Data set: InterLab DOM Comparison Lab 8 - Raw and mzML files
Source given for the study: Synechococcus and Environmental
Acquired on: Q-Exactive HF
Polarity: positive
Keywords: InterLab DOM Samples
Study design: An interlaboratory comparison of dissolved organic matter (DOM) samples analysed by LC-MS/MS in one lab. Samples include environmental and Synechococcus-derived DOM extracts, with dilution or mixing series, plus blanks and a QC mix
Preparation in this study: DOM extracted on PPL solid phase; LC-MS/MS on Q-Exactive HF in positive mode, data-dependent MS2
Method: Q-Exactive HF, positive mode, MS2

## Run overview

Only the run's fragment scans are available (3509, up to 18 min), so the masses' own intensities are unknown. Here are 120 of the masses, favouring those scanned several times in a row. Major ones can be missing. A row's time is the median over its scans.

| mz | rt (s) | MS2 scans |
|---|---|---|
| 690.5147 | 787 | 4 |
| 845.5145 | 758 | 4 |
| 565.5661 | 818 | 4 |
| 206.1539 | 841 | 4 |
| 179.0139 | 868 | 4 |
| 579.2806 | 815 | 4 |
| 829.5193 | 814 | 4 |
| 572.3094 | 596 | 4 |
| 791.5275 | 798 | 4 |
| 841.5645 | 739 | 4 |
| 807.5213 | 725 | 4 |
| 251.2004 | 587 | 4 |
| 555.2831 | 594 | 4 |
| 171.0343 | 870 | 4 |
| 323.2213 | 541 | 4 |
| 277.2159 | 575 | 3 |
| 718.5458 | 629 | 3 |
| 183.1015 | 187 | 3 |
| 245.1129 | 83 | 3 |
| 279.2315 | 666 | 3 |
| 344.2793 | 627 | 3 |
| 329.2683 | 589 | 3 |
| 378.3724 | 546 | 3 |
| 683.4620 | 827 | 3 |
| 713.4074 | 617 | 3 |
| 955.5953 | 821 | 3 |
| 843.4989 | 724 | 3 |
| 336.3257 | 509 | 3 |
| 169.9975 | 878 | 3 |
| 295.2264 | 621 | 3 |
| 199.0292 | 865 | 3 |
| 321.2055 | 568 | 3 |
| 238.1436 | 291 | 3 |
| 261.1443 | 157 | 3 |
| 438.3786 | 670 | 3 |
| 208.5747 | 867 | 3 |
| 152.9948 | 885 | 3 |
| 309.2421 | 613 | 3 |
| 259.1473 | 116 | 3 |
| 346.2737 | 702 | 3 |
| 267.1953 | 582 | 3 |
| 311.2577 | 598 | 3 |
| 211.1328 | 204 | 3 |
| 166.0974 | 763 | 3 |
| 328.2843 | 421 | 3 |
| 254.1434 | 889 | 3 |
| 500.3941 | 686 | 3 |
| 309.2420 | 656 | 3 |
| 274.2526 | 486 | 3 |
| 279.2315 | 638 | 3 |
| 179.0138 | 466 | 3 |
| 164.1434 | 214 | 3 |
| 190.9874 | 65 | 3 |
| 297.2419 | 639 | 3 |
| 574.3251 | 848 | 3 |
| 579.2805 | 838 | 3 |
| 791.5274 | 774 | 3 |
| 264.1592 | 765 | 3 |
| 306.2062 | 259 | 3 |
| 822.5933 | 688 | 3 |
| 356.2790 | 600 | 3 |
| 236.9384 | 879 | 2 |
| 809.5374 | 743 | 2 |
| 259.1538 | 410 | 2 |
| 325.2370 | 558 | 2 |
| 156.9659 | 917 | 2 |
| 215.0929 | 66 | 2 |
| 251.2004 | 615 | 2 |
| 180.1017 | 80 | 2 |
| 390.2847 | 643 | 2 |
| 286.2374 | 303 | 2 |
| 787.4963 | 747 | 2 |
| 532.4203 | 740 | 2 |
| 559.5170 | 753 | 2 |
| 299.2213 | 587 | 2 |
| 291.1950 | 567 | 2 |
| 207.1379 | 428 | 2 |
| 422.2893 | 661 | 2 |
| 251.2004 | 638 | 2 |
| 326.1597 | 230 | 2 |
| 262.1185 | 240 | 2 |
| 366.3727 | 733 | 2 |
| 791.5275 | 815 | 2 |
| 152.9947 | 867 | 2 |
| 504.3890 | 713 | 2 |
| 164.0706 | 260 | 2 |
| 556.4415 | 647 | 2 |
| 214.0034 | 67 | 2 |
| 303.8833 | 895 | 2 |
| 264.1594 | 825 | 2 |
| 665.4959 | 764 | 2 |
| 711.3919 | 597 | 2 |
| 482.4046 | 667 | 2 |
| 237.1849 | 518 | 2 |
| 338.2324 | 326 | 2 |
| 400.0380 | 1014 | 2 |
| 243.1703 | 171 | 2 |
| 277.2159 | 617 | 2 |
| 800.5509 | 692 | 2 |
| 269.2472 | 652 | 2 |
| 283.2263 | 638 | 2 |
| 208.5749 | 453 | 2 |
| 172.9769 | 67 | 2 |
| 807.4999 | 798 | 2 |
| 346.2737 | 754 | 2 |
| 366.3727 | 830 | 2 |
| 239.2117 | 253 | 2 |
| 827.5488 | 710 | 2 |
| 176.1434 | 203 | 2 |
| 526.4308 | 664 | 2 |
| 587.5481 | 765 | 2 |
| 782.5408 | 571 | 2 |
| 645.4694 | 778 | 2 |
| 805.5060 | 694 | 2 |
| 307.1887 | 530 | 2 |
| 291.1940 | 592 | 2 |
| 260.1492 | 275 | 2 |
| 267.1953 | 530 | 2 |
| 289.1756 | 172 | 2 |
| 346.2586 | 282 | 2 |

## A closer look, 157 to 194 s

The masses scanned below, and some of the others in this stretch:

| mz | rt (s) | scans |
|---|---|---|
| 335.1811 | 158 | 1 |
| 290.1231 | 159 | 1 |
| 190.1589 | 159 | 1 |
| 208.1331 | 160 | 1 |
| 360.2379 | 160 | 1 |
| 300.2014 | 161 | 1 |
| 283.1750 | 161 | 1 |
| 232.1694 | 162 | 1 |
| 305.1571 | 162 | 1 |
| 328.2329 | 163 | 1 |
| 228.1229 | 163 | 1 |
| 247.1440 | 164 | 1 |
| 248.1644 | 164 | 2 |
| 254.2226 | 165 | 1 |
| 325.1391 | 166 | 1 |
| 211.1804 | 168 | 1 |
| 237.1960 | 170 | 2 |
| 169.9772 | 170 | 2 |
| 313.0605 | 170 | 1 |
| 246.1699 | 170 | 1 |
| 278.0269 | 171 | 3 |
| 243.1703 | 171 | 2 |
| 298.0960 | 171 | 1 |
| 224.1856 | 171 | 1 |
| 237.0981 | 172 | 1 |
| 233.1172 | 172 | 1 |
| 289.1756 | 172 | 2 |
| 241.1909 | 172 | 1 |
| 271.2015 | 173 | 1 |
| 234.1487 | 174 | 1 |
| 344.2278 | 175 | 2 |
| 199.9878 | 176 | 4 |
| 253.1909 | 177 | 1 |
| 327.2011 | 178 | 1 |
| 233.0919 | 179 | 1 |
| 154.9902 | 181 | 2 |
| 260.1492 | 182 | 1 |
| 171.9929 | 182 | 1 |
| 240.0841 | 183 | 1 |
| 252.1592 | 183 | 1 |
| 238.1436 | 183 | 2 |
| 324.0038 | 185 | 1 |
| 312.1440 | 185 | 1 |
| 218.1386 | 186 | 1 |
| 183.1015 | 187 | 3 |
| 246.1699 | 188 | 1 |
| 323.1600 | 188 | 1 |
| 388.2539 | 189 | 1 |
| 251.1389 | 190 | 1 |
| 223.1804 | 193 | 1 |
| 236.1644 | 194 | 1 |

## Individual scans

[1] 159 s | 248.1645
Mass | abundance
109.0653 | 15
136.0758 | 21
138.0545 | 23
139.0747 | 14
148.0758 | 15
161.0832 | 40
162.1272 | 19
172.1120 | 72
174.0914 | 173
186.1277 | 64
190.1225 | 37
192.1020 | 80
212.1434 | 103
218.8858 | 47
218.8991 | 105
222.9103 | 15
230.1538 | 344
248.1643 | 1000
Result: C15H22NO2+; most likely C15H21NO2 as [M+H]+. No structure assigned.
Possible structures for C15H21NO2 [M+H]+ (probability): Cc1cccc(C(=O)C2CC(C)(C)OC2(C)C)n1: 0.05; Cc1ccnc(C(=O)C2CC(C)(C)OC2(C)C)c1: 0.05; none of these: 0.90
Fragment ions: m/z 109.0653 C7H9O+; m/z 136.0758 C8H10NO+; m/z 138.0545 C7H8NO2+; m/z 139.0747 C8H11O2+; m/z 148.0758 C9H10NO+; m/z 161.0832 C10H11NO+•; m/z 162.1272 C11H16N+; m/z 172.1120 C12H14N+; m/z 174.0914 C11H12NO+; m/z 186.1277 C13H16N+; m/z 190.1225 C12H16NO+; m/z 192.1020 C11H14NO2+; m/z 212.1434 C15H18N+; m/z 230.1538 C15H20NO+; m/z 248.1643 C15H22NO2+ (precursor)

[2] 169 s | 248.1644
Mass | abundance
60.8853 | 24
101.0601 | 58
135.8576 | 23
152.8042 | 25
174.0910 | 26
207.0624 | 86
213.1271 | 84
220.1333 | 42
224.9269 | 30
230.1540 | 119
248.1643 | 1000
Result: The ion is C15H22NO2+.
Fragment ions: m/z 101.0601 C5H9O2+; m/z 174.0910 C11H12NO+; m/z 213.1271 C15H17O+; m/z 220.1333 C13H18NO2+; m/z 230.1540 C15H20NO+; m/z 248.1643 C15H22NO2+ (precursor)

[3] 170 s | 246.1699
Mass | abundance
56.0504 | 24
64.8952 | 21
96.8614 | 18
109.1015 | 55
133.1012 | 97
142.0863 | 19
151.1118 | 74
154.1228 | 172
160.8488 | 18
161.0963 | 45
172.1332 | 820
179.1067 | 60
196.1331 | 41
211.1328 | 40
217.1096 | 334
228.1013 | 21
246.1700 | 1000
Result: The ion is C12H24NO4+.
Fragment ions: m/z 109.1015 C8H13+; m/z 133.1012 C10H13+; m/z 151.1118 C10H15O+; m/z 154.1228 C9H16NO+; m/z 161.0963 C11H13O+; m/z 172.1332 C9H18NO2+; m/z 179.1067 C11H15O2+; m/z 196.1331 C11H18NO2+; m/z 211.1328 C12H19O3+; m/z 246.1700 C12H24NO4+ (precursor)

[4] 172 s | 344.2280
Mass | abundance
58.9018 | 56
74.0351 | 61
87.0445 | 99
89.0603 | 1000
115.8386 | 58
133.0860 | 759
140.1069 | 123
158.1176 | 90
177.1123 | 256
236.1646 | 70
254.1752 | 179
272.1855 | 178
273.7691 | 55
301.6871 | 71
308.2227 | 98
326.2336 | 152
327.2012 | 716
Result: heptaethylene glycol, OCCOCCOCCOCCOCCOCCOCCO; C14H30O8, [M+NH4]+. No standard was run. Likely class: Organooxygen compounds.
Possible structures for C14H30O8 [M+NH4]+ (probability): heptaethylene glycol, OCCOCCOCCOCCOCCOCCOCCO: 0.91; none of these: 0.09
Fragment ions: m/z 87.0445 C4H7O2+; m/z 89.0603 C4H9O2+ (*CCOCCO); m/z 133.0860 C6H13O3+ (*CCOCCOCCO); m/z 158.1176 C8H16NO2+; m/z 177.1123 C8H17O4+ (*CCOCCOCCOCCO); m/z 254.1752 C14H24NO3+; m/z 272.1855 C14H26NO4+; m/z 327.2012 C14H31O8+

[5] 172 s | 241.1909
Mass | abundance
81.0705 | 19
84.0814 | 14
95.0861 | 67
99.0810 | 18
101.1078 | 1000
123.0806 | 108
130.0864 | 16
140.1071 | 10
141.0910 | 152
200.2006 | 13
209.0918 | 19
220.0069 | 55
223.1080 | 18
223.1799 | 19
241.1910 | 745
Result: The ion is C13H25N2O2+.
Fragment ions: m/z 95.0861 C7H11+; m/z 101.1078 C5H13N2+; m/z 123.0806 C8H11O+; m/z 141.0910 C8H13O2+; m/z 241.1910 C13H25N2O2+ (precursor)

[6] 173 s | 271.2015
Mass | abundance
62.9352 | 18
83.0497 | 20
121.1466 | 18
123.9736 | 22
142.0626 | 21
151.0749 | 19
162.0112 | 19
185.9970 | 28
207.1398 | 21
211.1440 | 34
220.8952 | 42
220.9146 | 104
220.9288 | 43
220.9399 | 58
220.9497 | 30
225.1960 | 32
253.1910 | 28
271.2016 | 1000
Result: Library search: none. Formula: undetermined. Mass differences fit H2O to 253.1910, CH2O2 to 225.1960. Small ions: 83.0497 C5H7O+.

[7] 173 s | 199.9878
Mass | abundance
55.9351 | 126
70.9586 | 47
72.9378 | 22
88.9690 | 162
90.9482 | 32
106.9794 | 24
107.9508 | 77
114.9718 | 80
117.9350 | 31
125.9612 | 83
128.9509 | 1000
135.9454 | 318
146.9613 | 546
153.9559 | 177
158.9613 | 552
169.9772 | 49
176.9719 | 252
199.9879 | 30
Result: Likely inorganic or metal-containing ion.

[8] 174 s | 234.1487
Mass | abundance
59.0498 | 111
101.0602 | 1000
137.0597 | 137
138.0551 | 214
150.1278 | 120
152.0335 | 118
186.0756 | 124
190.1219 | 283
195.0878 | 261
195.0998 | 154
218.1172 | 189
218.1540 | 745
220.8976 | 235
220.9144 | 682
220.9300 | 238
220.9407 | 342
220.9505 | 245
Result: The ion is C14H20NO2+.

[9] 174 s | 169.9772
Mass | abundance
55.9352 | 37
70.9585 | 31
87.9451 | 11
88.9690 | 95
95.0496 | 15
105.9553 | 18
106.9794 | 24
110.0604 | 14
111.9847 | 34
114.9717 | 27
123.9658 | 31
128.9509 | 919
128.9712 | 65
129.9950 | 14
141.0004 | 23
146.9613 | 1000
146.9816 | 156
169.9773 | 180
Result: Likely inorganic or metal-containing ion.

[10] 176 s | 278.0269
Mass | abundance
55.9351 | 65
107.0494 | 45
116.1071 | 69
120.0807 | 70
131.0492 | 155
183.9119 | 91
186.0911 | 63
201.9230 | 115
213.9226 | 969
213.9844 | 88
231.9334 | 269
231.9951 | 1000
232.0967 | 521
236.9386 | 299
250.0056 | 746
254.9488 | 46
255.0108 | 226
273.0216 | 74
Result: Likely metal adduct ion.

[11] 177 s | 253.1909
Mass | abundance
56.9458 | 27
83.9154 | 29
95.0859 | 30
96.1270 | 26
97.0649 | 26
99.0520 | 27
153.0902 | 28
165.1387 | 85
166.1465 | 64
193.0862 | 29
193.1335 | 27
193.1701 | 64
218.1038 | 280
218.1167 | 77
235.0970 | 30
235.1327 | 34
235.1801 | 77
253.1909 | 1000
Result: Ion formula probably C14H25N2O2+. This ion alone may not settle the call.

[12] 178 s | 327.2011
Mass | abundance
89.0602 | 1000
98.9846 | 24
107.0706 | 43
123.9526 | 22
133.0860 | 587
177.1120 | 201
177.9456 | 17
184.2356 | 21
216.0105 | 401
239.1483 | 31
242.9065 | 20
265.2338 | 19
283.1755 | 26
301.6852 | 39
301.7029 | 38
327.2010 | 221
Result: Comes out with scan 4, and the two masses fit one molecule, C14H30O8, as [M+NH4]+ there and [M+H]+ here. heptaethylene glycol, OCCOCCOCCOCCOCCOCCOCCO; C14H30O8, [M+H]+. No standard was run. Likely class: Organooxygen compounds.
Possible structures for C14H30O8 [M+H]+ (probability): heptaethylene glycol, OCCOCCOCCOCCOCCOCCOCCO: 0.94; none of these: 0.06
Fragment ions: m/z 89.0602 C4H9O2+ (*CCOCCO); m/z 107.0706 C4H11O3+ (*OCCOCCO); m/z 133.0860 C6H13O3+ (*CCOCCOCCO); m/z 177.1120 C8H17O4+ (*CCOCCOCCOCCO); m/z 327.2010 C14H31O8+ (precursor)

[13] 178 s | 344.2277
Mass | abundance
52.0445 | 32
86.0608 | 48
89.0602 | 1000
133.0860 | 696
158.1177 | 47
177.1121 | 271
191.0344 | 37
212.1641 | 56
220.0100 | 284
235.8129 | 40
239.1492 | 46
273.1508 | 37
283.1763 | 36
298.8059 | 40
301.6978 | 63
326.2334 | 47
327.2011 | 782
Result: heptaethylene glycol, OCCOCCOCCOCCOCCOCCOCCO; C14H30O8, [M+NH4]+. No standard was run. Likely class: Organooxygen compounds.
Possible structures for C14H30O8 [M+NH4]+ (probability): heptaethylene glycol, OCCOCCOCCOCCOCCOCCOCCO: 0.93; none of these: 0.07
Fragment ions: m/z 89.0602 C4H9O2+ (*CCOCCO); m/z 133.0860 C6H13O3+ (*CCOCCOCCO); m/z 158.1177 C8H16NO2+; m/z 177.1121 C8H17O4+ (*CCOCCOCCOCCO); m/z 212.1641 C12H22NO2+; m/z 239.1492 C10H23O6+ (*OCCOCCOCCOCCOCCO); m/z 327.2011 C14H31O8+

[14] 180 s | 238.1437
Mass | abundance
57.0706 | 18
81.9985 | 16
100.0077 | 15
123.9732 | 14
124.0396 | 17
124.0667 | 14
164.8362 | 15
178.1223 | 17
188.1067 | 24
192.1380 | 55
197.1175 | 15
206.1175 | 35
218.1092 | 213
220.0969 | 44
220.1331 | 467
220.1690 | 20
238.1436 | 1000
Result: The ion is C13H20NO3+.
Fragment ions: m/z 188.1067 C12H14NO+; m/z 192.1380 C12H18NO+; m/z 206.1175 C12H16NO2+; m/z 220.1331 C13H18NO2+; m/z 238.1436 C13H20NO3+ (precursor)

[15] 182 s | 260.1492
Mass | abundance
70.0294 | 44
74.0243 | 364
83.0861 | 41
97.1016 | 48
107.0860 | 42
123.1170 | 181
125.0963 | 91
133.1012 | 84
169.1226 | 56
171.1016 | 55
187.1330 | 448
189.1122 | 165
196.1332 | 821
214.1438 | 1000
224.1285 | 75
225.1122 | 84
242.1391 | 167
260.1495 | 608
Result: C12H22NO5+; most likely C12H21NO5 as [M+H]+. No structure assigned.
Fragment ions: m/z 70.0294 C3H4NO+; m/z 74.0243 C2H4NO2+; m/z 83.0861 C6H11+; m/z 97.1016 C7H13+; m/z 107.0860 C8H11+; m/z 123.1170 C9H15+; m/z 125.0963 C8H13O+; m/z 133.1012 C10H13+; m/z 169.1226 C10H17O2+; m/z 171.1016 C9H15O3+; m/z 187.1330 C10H19O3+; m/z 189.1122 C9H17O4+; m/z 196.1332 C11H18NO2+; m/z 214.1438 C11H20NO3+; m/z 224.1285 C12H18NO3+; m/z 225.1122 C12H17O4+; m/z 242.1391 C12H20NO4+; m/z 260.1495 C12H22NO5+ (precursor)

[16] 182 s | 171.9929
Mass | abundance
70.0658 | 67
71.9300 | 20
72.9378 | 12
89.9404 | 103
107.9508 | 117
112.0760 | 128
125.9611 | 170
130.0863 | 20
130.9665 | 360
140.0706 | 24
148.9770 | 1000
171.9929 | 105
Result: Likely inorganic or metal-containing ion.

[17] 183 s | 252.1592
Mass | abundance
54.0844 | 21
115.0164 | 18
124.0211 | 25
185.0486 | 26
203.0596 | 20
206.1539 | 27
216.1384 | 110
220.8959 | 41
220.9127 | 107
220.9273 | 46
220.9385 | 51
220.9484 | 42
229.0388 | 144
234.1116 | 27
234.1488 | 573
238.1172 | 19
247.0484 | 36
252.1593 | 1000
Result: C14H22NO3+; most likely C14H21NO3 as [M+H]+. No structure assigned.
Fragment ions: m/z 206.1539 C13H20NO+; m/z 216.1384 C14H18NO+; m/z 234.1488 C14H20NO2+; m/z 252.1593 C14H22NO3+ (precursor)

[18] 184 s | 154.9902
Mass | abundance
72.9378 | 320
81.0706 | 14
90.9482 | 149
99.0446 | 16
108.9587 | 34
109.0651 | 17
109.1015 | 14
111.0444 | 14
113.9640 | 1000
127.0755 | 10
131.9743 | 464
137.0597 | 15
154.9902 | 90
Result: Likely inorganic or metal-containing ion.

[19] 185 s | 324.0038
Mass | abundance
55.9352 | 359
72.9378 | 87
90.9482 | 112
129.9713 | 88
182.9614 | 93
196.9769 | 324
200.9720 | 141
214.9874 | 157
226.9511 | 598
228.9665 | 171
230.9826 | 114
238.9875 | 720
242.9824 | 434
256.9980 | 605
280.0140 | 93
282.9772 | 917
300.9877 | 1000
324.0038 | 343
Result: Likely inorganic or metal-containing ion.

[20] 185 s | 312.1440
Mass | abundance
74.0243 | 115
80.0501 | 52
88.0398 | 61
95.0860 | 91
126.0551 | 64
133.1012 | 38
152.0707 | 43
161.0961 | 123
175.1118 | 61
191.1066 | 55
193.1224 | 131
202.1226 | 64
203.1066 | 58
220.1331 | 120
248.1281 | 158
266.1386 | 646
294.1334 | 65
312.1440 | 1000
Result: 3-Pyrrolidineacetic acid, 2-carboxy-4-[(1Z,3E,5R)-5-carboxy-1-methyl-1,3-hexadien-1-yl]-, (2S,3S,4S)-, C15H21NO6, [M+H]+, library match (level 2). SMILES CC(=CC=CC(C)C(=O)O)C1CNC(C(=O)O)C1CC(=O)O.
Fragment ions: m/z 74.0243 C2H4NO2+; m/z 80.0501 C5H6N+; m/z 88.0398 C3H6NO2+; m/z 95.0860 C7H11+; m/z 126.0551 C6H8NO2+; m/z 133.1012 C10H13+; m/z 152.0707 C8H10NO2+; m/z 161.0961 C11H13O+; m/z 175.1118 C12H15O+; m/z 191.1066 C12H15O2+; m/z 193.1224 C12H17O2+; m/z 202.1226 C13H16NO+; m/z 203.1066 C13H15O2+; m/z 220.1331 C13H18NO2+; m/z 248.1281 C14H18NO3+; m/z 266.1386 C14H20NO4+; m/z 294.1334 C15H20NO5+; m/z 312.1440 C15H22NO6+ (precursor)

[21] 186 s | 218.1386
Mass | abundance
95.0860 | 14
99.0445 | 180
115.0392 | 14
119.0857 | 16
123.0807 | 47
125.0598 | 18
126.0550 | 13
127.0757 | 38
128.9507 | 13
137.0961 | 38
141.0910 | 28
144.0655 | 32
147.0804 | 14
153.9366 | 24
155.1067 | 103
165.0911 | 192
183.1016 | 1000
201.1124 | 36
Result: The ion is C10H20NO4+.
Fragment ions: m/z 99.0445 C5H7O2+; m/z 123.0807 C8H11O+; m/z 155.1067 C9H15O2+; m/z 165.0911 C10H13O2+; m/z 183.1016 C10H15O3+

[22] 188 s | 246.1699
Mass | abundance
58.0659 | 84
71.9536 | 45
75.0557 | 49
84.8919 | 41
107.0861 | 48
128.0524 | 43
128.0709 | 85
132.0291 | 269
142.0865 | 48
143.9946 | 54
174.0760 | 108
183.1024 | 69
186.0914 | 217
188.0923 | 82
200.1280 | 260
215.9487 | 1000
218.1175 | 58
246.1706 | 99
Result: Ion formula probably C12H24NO4+.

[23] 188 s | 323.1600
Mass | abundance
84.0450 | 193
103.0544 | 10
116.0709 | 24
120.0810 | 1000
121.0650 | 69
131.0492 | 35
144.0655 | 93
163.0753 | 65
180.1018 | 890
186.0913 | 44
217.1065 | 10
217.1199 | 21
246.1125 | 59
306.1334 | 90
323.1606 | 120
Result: The ion is C16H23N2O5+. Likely class: Carboxylic acids and derivatives.
Fragment ions: m/z 84.0450 C4H6NO+; m/z 120.0810 C8H10N+; m/z 121.0650 C8H9O+; m/z 144.0655 C6H10NO3+; m/z 163.0753 C10H11O2+; m/z 180.1018 C10H14NO2+; m/z 186.0913 C12H12NO+; m/z 246.1125 C14H16NO3+; m/z 306.1334 C16H20NO5+; m/z 323.1606 C16H23N2O5+ (precursor)

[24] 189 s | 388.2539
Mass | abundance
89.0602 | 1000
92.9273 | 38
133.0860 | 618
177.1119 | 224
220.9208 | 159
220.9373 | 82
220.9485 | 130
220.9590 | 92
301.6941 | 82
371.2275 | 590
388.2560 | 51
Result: [M+NH4]+ of C16H34O9, probably Octaethylene glycol, OCCOCCOCCOCCOCCOCCOCCOCCO. Likely class: Organooxygen compounds.
Possible structures for C16H34O9 [M+NH4]+ (probability): Octaethylene glycol, OCCOCCOCCOCCOCCOCCOCCOCCO: 0.89; none of these: 0.11
Fragment ions: m/z 89.0602 C4H9O2+ (*CCOCCO); m/z 133.0860 C6H13O3+ (*CCOCCOCCO); m/z 177.1119 C8H17O4+ (*CCOCCOCCOCCO); m/z 371.2275 C16H35O9+; m/z 388.2560 C16H38NO9+ (precursor)

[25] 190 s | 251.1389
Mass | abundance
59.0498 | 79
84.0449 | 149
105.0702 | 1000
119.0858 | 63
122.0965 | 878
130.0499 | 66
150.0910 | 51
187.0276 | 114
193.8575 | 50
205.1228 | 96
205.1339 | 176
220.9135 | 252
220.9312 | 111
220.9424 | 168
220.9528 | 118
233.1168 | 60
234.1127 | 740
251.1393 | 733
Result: C13H19N2O3+; most likely C13H18N2O3 as [M+H]+. No structure assigned. Likely class: Carboxylic acids and derivatives.
Possible structures for C13H18N2O3 [M+H]+ (probability): 2-amino-5-oxo-5-(2-phenylethylamino)pentanoic acid, NC(CCC(=O)NCCc1ccccc1)C(=O)O (in silico): 0.23; none of these: 0.77
Fragment ions: m/z 59.0498 C3H7O+; m/z 84.0449 C4H6NO+; m/z 105.0702 C8H9+; m/z 119.0858 C9H11+; m/z 122.0965 C8H12N+; m/z 130.0499 C5H8NO3+; m/z 150.0910 C9H12NO+; m/z 205.1339 C12H17N2O+; m/z 234.1127 C13H16NO3+; m/z 251.1393 C13H19N2O3+ (precursor)

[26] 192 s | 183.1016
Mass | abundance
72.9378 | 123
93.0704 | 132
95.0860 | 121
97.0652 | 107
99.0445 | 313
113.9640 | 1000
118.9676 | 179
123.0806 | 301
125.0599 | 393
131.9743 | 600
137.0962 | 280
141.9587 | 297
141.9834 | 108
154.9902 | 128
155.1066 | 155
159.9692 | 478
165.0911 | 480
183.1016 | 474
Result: C10H15O3+; most likely C10H14O3 as [M+H]+. No structure assigned. Much of the strong signal is not assigned to this ion.

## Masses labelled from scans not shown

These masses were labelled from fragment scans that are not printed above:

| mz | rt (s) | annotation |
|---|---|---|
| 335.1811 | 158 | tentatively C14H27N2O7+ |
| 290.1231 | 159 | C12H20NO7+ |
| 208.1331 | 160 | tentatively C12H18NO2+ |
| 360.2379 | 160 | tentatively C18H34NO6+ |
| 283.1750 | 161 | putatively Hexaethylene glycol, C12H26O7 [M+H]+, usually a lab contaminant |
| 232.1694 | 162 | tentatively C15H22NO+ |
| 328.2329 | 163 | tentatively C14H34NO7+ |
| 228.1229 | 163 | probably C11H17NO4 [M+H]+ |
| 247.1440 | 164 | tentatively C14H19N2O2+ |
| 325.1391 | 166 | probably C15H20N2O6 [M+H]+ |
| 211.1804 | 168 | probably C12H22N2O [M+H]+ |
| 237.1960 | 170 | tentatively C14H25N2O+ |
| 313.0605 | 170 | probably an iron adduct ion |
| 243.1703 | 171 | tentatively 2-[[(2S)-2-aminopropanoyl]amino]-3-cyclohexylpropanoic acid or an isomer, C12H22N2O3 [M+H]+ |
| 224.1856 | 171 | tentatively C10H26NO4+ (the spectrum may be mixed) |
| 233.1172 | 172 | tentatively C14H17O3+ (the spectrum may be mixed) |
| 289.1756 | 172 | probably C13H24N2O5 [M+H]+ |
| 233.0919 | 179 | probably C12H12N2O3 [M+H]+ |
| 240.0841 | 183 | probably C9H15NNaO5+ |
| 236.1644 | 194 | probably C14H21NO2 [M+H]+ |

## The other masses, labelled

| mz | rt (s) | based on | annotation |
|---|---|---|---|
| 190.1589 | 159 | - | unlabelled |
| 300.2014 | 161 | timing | probably [M+NH4]+ of the molecule that gives 283.1750 (putatively Hexaethylene glycol), usually a lab contaminant |
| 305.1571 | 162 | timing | probably [M+Na]+ of the molecule that gives 283.1750 (putatively Hexaethylene glycol), usually a lab contaminant |
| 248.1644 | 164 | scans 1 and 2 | probably C15H21NO2 [M+H]+ |
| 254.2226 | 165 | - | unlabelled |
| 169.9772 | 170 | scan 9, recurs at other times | probably an inorganic or metal-containing ion (perhaps background, or a peak's tail) |
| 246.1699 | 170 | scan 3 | C12H24NO4+ |
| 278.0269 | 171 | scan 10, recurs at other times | probably a metal adduct ion (perhaps background, or a peak's tail) |
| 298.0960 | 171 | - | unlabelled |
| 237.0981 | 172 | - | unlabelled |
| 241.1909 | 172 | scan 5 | C13H25N2O2+ |
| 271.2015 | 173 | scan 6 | unlabelled |
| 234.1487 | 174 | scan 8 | probably C14H20NO2+ |
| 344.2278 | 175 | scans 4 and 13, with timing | probably [M+NH4]+ of the molecule that gives 327.2011 (heptaethylene glycol), usually a lab contaminant |
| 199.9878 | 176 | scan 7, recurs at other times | probably an inorganic or metal-containing ion (perhaps background, or a peak's tail) |
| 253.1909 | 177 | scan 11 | tentatively C14H25N2O2+ |
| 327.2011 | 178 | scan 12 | heptaethylene glycol, C14H30O8 [M+H]+, usually a lab contaminant |
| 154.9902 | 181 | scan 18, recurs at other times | probably an inorganic or metal-containing ion (perhaps background, or a peak's tail) |
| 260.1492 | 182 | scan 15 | probably C12H21NO5 [M+H]+ |
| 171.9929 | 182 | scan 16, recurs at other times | probably an inorganic or metal-containing ion (perhaps background, or a peak's tail) |
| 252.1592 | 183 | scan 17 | probably C14H21NO3 [M+H]+ |
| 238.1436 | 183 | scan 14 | C13H20NO3+ |
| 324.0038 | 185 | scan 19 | probably an inorganic or metal-containing ion |
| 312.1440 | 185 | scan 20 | putatively 3-Pyrrolidineacetic acid, 2-carboxy-4-[(1Z,3E,5R)-5-carboxy-1-methyl-1,3-hexadien-1-yl]-, (2S,3S,4S)-, C15H21NO6 [M+H]+ |
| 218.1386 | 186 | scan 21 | C10H20NO4+ |
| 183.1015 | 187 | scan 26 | probably C10H14O3 [M+H]+ (the spectrum may be mixed) |
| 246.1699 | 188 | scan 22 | tentatively C12H24NO4+ |
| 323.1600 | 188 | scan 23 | C16H23N2O5+ |
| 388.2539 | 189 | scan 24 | likely Octaethylene glycol, C16H34O9 [M+NH4]+, usually a lab contaminant |
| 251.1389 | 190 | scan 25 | probably C13H18N2O3 [M+H]+ |
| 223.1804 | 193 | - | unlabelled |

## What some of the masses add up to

- At 161 s, 3 masses probably come from one molecule, putatively Hexaethylene glycol (C12H26O7), usually a lab contaminant: 283.1750 [M+H]+, 305.1571 [M+Na]+ and 300.2014 [M+NH4]+.
- At 178 s, 2 masses probably come from one molecule, heptaethylene glycol (C14H30O8), usually a lab contaminant: 327.2011 [M+H]+ and 344.2278 [M+NH4]+.